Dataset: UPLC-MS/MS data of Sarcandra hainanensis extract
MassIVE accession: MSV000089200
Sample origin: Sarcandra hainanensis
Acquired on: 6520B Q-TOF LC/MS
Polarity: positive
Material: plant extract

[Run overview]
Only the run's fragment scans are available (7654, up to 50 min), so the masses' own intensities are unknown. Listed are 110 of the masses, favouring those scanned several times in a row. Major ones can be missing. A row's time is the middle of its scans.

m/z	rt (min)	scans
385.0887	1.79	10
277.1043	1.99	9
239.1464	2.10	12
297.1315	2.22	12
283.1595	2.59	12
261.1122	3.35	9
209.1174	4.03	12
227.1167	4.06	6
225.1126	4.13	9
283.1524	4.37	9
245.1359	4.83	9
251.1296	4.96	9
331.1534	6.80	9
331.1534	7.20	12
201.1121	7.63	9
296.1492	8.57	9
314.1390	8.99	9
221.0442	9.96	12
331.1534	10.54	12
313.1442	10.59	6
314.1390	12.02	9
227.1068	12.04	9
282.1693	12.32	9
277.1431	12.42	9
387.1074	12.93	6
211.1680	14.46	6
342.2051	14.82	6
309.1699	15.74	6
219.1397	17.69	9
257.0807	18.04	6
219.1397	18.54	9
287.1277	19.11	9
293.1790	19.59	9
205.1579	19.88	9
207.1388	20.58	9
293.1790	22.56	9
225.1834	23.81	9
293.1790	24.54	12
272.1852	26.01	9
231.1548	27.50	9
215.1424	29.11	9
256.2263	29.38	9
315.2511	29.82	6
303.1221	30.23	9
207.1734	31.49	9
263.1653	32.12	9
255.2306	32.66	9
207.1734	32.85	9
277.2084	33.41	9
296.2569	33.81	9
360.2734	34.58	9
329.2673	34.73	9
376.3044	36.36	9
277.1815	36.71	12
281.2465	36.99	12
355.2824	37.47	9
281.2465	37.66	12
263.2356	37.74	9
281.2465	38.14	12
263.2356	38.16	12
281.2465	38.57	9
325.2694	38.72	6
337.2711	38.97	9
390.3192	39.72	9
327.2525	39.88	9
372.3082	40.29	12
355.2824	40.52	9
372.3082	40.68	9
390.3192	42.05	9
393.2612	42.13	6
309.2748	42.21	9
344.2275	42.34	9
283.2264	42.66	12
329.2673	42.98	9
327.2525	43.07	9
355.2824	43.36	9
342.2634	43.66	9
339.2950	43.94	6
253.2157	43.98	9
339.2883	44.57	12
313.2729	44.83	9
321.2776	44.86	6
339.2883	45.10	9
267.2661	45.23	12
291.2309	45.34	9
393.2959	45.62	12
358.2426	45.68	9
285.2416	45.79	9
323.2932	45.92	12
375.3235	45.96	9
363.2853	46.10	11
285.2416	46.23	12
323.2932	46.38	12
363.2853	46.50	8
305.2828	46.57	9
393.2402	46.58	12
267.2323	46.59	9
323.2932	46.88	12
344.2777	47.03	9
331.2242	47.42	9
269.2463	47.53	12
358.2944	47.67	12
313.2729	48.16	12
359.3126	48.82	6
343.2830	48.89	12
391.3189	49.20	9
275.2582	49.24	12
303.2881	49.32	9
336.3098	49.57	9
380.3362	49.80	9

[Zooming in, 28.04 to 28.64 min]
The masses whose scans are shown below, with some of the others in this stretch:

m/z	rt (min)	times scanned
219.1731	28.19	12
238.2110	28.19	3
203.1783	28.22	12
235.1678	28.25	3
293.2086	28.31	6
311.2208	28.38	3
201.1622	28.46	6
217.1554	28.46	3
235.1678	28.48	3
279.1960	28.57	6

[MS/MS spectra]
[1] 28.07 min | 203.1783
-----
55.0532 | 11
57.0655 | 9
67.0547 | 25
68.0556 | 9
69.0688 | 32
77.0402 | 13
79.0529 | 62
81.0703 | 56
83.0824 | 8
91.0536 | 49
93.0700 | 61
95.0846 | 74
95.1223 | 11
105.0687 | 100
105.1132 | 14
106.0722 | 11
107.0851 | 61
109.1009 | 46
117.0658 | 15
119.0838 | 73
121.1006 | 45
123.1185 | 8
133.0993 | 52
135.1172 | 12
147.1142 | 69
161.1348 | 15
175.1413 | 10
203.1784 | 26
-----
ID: The ion is C15H23+. Estimated probability 1.00.
Peak formulas, by exact mass: 55.0532 C4H7+; 67.0547 C5H7+; 69.0688 C5H9+; 79.0529 C6H7+; 81.0703 C6H9+; 91.0536 C7H7+; 93.0700 C7H9+; 95.0846 C7H11+; 105.0687 C8H9+ (loss of C7H14); 107.0851 C8H11+ (loss of C7H12); 109.1009 C8H13+ (loss of C7H10); 119.0838 C9H11+ (loss of C6H12); 135.1172 C10H15+ (loss of C5H8); 203.1784 C15H23+ (precursor)

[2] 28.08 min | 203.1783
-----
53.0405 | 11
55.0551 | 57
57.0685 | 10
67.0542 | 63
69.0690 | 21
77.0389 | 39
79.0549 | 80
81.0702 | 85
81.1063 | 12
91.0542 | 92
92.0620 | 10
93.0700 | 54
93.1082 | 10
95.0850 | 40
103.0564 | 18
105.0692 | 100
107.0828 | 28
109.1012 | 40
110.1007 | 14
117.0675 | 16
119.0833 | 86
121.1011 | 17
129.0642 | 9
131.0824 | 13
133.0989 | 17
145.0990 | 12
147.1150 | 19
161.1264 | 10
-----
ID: The ion is C15H23+. Estimated probability 1.00.
Peak formulas, by exact mass: 55.0551 C4H7+; 57.0685 C4H9+; 67.0542 C5H7+; 69.0690 C5H9+; 77.0389 C6H5+; 79.0549 C6H7+; 81.0702 C6H9+; 91.0542 C7H7+; 93.0700 C7H9+; 95.0850 C7H11+; 105.0692 C8H9+ (loss of C7H14); 109.1012 C8H13+ (loss of C7H10); 147.1150 C11H15+ (loss of C4H8)

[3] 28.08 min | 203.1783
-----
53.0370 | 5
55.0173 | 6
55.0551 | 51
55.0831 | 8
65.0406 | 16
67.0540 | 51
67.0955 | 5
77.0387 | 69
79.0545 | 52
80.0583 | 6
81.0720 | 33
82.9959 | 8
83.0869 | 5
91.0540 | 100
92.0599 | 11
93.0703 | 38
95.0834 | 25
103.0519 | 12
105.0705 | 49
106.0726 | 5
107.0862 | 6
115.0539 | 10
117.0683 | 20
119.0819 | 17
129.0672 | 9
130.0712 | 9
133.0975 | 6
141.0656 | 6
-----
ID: The ion is C15H23+. Estimated probability 0.92.
Peak formulas, by exact mass: 53.0370 C4H5+; 55.0551 C4H7+; 67.0540 C5H7+; 77.0387 C6H5+; 79.0545 C6H7+; 91.0540 C7H7+; 93.0703 C7H9+; 105.0705 C8H9+ (loss of C7H14); 107.0862 C8H11+ (loss of C7H12); 117.0683 C9H9+ (loss of C6H14)

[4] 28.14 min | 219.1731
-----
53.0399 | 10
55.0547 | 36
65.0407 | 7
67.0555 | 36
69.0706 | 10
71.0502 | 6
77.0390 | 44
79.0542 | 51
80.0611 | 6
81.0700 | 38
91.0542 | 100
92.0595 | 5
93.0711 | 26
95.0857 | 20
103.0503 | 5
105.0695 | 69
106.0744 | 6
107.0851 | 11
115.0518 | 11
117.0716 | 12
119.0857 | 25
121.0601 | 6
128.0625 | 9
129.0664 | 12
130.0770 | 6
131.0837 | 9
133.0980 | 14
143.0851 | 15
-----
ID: The ion is C15H23O+. Estimated probability 1.00. Class: Prenol lipids.
Peak formulas, by exact mass: 55.0547 C4H7+; 69.0706 C5H9+; 71.0502 C4H7O+; 77.0390 C6H5+; 79.0542 C6H7+; 81.0700 C6H9+; 91.0542 C7H7+; 95.0857 C7H11+; 105.0695 C8H9+; 107.0851 C8H11+; 119.0857 C9H11+

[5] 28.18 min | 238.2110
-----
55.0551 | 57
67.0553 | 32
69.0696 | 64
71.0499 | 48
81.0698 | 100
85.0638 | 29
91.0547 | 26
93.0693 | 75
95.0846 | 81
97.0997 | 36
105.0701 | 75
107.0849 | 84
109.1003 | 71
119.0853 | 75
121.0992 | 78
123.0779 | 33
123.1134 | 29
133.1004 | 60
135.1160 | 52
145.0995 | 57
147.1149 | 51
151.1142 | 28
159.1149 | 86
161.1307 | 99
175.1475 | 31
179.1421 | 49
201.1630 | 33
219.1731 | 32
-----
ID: No formula scored well. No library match.

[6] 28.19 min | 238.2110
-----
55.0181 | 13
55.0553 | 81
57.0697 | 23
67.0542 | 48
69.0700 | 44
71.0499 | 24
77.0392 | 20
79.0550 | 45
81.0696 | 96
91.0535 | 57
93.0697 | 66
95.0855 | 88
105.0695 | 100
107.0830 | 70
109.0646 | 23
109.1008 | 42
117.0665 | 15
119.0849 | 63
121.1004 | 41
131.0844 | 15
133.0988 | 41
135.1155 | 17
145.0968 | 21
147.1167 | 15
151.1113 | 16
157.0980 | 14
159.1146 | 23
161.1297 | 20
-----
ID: No formula scored well. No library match.

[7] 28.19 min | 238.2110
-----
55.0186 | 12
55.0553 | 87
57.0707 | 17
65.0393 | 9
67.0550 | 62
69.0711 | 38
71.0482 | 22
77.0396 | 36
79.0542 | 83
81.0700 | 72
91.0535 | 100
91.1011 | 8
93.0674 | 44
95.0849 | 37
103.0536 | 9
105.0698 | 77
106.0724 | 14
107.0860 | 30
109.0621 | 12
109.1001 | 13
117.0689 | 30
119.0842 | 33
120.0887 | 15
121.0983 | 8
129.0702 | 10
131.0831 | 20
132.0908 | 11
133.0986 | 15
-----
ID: No formula scored well. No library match.

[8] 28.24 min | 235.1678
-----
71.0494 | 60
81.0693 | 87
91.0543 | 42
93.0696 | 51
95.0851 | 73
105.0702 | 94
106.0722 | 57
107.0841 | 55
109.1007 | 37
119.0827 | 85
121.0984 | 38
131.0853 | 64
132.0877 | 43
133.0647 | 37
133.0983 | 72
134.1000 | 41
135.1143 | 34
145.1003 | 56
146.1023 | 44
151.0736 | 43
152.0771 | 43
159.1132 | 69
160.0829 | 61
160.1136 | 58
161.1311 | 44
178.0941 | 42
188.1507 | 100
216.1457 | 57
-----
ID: The ion is C15H23O2+. Some main peaks are unassigned, so the spectrum may be mixed.

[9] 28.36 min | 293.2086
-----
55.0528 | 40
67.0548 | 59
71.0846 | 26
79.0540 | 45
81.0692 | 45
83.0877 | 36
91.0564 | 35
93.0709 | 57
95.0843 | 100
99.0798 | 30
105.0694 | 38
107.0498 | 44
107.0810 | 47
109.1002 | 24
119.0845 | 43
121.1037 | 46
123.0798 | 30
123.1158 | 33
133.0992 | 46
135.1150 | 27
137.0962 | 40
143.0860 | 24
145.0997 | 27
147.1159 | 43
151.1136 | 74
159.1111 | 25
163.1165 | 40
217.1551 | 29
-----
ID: C18H29O3+; most likely C18H28O3 as [M+H]+. No structure assigned. Estimated probability 0.82.
Peak formulas, by exact mass: 55.0528 C4H7+; 67.0548 C5H7+; 71.0846 C5H11+; 79.0540 C6H7+; 81.0692 C6H9+; 93.0709 C7H9+; 95.0843 C7H11+; 99.0798 C6H11O+; 105.0694 C8H9+; 107.0498 C7H7O+; 109.1002 C8H13+; 119.0845 C9H11+; 123.0798 C8H11O+; 123.1158 C9H15+; 135.1150 C10H15+; 137.0962 C9H13O+; 143.0860 C11H11+; 147.1159 C11H15+

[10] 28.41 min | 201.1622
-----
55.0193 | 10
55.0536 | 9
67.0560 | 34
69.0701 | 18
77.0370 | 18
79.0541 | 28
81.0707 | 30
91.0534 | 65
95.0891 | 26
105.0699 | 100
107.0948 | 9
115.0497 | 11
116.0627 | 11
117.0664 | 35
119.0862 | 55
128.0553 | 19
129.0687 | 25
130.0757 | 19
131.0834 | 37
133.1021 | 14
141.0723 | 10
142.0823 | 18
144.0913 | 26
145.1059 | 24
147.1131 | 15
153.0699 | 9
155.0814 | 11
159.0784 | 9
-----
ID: The ion is C15H21+. A better scan would help confirm this. Estimated probability 0.94.
Peak formulas, by exact mass: 55.0536 C4H7+; 69.0701 C5H9+; 77.0370 C6H5+; 79.0541 C6H7+; 81.0707 C6H9+; 91.0534 C7H7+; 105.0699 C8H9+ (loss of C7H12); 119.0862 C9H11+ (loss of C6H10)

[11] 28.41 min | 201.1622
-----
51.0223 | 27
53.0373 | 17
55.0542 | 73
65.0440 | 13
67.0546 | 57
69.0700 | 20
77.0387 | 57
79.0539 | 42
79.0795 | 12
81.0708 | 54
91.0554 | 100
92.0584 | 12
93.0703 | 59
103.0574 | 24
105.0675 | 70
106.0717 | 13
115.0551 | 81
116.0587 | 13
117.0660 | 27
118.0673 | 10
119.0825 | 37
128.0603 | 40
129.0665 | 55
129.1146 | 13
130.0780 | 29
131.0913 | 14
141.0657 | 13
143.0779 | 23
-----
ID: The ion is C15H21+. Estimated probability 0.96.
Peak formulas, by exact mass: 51.0223 C4H3+; 53.0373 C4H5+; 55.0542 C4H7+; 67.0546 C5H7+; 69.0700 C5H9+; 77.0387 C6H5+; 79.0539 C6H7+; 81.0708 C6H9+; 93.0703 C7H9+; 115.0551 C9H7+ (loss of C6H14)

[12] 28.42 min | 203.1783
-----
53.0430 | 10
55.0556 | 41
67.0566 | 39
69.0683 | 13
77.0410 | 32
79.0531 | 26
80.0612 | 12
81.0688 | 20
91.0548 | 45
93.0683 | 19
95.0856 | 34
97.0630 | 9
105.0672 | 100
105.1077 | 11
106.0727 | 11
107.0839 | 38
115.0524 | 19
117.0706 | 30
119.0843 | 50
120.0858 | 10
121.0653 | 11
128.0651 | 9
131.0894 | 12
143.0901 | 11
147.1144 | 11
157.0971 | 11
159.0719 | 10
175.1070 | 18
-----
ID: The ion is C15H23+.

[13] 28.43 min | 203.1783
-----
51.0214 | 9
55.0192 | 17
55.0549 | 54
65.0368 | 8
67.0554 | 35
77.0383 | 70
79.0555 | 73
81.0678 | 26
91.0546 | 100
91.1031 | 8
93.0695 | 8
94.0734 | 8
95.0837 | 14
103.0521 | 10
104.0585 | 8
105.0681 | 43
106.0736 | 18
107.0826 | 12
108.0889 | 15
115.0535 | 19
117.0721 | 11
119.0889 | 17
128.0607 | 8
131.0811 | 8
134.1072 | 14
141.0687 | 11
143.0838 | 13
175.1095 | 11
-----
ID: The ion is C15H23+. A better scan would help confirm this. Estimated probability 0.97.
Peak formulas, by exact mass: 51.0214 C4H3+; 55.0549 C4H7+; 65.0368 C5H5+; 67.0554 C5H7+; 77.0383 C6H5+; 91.0546 C7H7+; 93.0695 C7H9+; 95.0837 C7H11+; 105.0681 C8H9+ (loss of C7H14)

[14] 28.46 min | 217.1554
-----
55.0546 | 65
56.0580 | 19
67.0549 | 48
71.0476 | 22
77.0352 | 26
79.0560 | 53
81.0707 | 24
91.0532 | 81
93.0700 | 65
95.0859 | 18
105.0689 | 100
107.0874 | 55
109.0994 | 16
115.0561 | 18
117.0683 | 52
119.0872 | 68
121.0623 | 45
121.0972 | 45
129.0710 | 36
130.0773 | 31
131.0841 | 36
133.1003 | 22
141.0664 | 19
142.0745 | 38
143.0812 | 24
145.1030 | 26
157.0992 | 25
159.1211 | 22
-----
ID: The ion is C15H21O+.

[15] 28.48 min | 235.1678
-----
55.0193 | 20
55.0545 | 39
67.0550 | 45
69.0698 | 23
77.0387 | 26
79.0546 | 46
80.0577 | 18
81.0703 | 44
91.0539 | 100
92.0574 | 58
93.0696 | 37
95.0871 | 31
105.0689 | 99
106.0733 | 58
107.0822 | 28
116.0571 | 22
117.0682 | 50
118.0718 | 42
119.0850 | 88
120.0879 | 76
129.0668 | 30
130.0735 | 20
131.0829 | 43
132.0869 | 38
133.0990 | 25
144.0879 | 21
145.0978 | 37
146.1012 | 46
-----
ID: The ion is C15H23O2+. Some main peaks are unassigned, so the spectrum may be mixed.

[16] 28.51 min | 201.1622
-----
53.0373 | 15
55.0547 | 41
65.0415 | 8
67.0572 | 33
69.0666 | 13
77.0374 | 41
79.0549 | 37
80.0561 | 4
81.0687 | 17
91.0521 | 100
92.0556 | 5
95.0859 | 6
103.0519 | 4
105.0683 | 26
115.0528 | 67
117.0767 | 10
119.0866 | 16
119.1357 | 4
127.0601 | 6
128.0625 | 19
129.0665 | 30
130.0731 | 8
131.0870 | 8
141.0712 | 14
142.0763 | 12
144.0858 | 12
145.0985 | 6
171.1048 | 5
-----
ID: The ion is C15H21+.

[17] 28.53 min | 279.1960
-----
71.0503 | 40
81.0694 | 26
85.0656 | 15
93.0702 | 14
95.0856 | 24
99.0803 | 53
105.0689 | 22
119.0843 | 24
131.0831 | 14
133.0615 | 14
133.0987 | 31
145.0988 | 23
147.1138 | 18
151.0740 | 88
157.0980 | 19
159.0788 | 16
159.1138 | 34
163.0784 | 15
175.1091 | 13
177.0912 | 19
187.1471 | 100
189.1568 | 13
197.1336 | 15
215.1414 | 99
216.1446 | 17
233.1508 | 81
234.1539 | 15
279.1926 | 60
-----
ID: C17H27O3+; most likely C17H26O3 as [M+H]+. No structure assigned. Estimated probability 0.76.
Peak formulas, by exact mass: 71.0503 C4H7O+; 81.0694 C6H9+; 85.0656 C5H9O+; 93.0702 C7H9+; 95.0856 C7H11+; 99.0803 C6H11O+; 105.0689 C8H9+; 119.0843 C9H11+; 151.0740 C9H11O2+; 177.0912 C11H13O2+; 187.1471 C14H19+ (loss of C3H8O3); 215.1414 C15H19O+; 233.1508 C15H21O2+ (loss of C2H6O); 279.1926 C17H27O3+ (precursor)

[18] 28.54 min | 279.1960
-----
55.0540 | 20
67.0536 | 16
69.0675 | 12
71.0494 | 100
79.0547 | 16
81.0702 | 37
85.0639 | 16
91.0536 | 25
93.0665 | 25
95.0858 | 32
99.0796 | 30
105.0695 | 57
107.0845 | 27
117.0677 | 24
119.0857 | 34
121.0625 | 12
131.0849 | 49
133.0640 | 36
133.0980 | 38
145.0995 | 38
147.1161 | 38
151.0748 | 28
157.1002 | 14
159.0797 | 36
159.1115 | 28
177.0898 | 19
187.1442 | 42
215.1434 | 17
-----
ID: C17H27O3+; most likely C17H26O3 as [M+H]+. No structure assigned. A better scan would help confirm this. Estimated probability 0.73.
Peak formulas, by exact mass: 55.0540 C4H7+; 67.0536 C5H7+; 71.0494 C4H7O+; 79.0547 C6H7+; 81.0702 C6H9+; 85.0639 C5H9O+; 91.0536 C7H7+; 95.0858 C7H11+; 99.0796 C6H11O+; 105.0695 C8H9+; 107.0845 C8H11+; 119.0857 C9H11+; 133.0640 C9H9O+; 147.1161 C11H15+; 151.0748 C9H11O2+; 177.0898 C11H13O2+; 215.1434 C15H19O+

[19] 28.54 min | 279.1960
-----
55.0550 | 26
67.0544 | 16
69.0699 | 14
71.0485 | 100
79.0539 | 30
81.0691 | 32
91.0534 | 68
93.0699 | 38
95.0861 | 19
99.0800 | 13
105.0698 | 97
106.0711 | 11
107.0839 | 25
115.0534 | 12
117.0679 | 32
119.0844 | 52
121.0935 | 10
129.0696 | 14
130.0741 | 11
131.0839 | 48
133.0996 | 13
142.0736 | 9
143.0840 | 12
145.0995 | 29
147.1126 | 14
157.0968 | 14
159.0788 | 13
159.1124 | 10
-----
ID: C17H27O3+; most likely C17H26O3 as [M+H]+. No structure assigned. A better scan would help confirm this. Estimated probability 0.72.
Peak formulas, by exact mass: 55.0550 C4H7+; 67.0544 C5H7+; 69.0699 C5H9+; 71.0485 C4H7O+; 79.0539 C6H7+; 81.0691 C6H9+; 91.0534 C7H7+; 93.0699 C7H9+; 95.0861 C7H11+; 99.0800 C6H11O+; 105.0698 C8H9+; 107.0839 C8H11+; 115.0534 C9H7+; 117.0679 C9H9+; 119.0844 C9H11+; 143.0840 C11H11+

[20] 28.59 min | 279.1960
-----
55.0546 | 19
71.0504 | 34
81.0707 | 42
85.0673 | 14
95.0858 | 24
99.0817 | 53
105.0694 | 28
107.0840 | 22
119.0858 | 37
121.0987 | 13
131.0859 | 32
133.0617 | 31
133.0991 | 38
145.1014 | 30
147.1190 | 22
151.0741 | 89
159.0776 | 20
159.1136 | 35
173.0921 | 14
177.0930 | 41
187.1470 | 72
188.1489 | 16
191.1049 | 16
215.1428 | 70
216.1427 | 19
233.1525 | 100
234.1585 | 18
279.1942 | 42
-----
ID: C17H27O3+; most likely C17H26O3 as [M+H]+. No structure assigned. Estimated probability 0.75.
Peak formulas, by exact mass: 55.0546 C4H7+; 81.0707 C6H9+; 95.0858 C7H11+; 105.0694 C8H9+; 107.0840 C8H11+; 119.0858 C9H11+; 151.0741 C9H11O2+; 187.1470 C14H19+ (loss of C3H8O3); 191.1049 C12H15O2+ (loss of C5H12O); 215.1428 C15H19O+; 233.1525 C15H21O2+ (loss of C2H6O); 279.1942 C17H27O3+ (precursor)

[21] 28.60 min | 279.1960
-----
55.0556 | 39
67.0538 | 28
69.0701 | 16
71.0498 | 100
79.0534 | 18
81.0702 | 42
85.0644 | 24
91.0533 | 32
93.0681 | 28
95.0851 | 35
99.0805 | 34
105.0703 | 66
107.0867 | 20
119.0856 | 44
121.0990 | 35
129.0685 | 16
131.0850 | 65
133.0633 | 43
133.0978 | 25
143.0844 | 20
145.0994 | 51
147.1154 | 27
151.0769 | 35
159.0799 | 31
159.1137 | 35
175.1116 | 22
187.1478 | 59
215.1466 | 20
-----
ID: C17H27O3+; most likely C17H26O3 as [M+H]+. No structure assigned. A better scan would help confirm this. Estimated probability 0.73.
Peak formulas, by exact mass: 67.0538 C5H7+; 69.0701 C5H9+; 71.0498 C4H7O+; 79.0534 C6H7+; 81.0702 C6H9+; 85.0644 C5H9O+; 91.0533 C7H7+; 93.0681 C7H9+; 95.0851 C7H11+; 99.0805 C6H11O+; 105.0703 C8H9+; 119.0856 C9H11+; 133.0633 C9H9O+; 143.0844 C11H11+; 147.1154 C11H15+; 175.1116 C12H15O+; 187.1478 C14H19+ (loss of C3H8O3)

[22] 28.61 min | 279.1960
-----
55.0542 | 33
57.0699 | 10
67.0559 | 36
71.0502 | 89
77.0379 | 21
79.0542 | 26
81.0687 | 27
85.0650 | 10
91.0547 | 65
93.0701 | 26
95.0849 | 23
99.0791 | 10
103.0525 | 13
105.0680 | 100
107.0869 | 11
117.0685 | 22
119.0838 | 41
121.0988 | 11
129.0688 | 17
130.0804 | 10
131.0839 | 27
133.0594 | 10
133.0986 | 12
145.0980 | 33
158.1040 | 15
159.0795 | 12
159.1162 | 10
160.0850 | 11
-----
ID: C17H27O3+; most likely C17H26O3 as [M+H]+. No structure assigned. A better scan would help confirm this. Estimated probability 0.72.
Peak formulas, by exact mass: 55.0542 C4H7+; 57.0699 C4H9+; 71.0502 C4H7O+; 77.0379 C6H5+; 79.0542 C6H7+; 81.0687 C6H9+; 85.0650 C5H9O+; 91.0547 C7H7+; 93.0701 C7H9+; 95.0849 C7H11+; 99.0791 C6H11O+; 103.0525 C8H7+; 105.0680 C8H9+; 117.0685 C9H9+; 119.0838 C9H11+; 159.1162 C12H15+

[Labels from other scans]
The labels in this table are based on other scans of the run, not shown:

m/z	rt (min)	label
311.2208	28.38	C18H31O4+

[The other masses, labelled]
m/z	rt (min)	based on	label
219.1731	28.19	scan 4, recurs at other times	C15H23O+ (perhaps background, or a peak's tail)
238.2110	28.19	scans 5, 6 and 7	unassigned
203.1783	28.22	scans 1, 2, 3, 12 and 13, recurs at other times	C15H23+ (perhaps background, or a peak's tail)
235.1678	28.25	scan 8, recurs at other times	probably C15H23O2+ (the spectrum may be mixed) (perhaps background, or a peak's tail)
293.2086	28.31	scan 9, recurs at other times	probably C18H28O3 [M+H]+ (perhaps background, or a peak's tail)
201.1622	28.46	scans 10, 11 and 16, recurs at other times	probably C15H21+ (perhaps background, or a peak's tail)
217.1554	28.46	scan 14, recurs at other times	probably C15H21O+ (perhaps background, or a peak's tail)
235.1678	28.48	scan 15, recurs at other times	probably C15H23O2+ (the spectrum may be mixed) (perhaps background, or a peak's tail)
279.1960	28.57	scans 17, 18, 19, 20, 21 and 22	probably C17H26O3 [M+H]+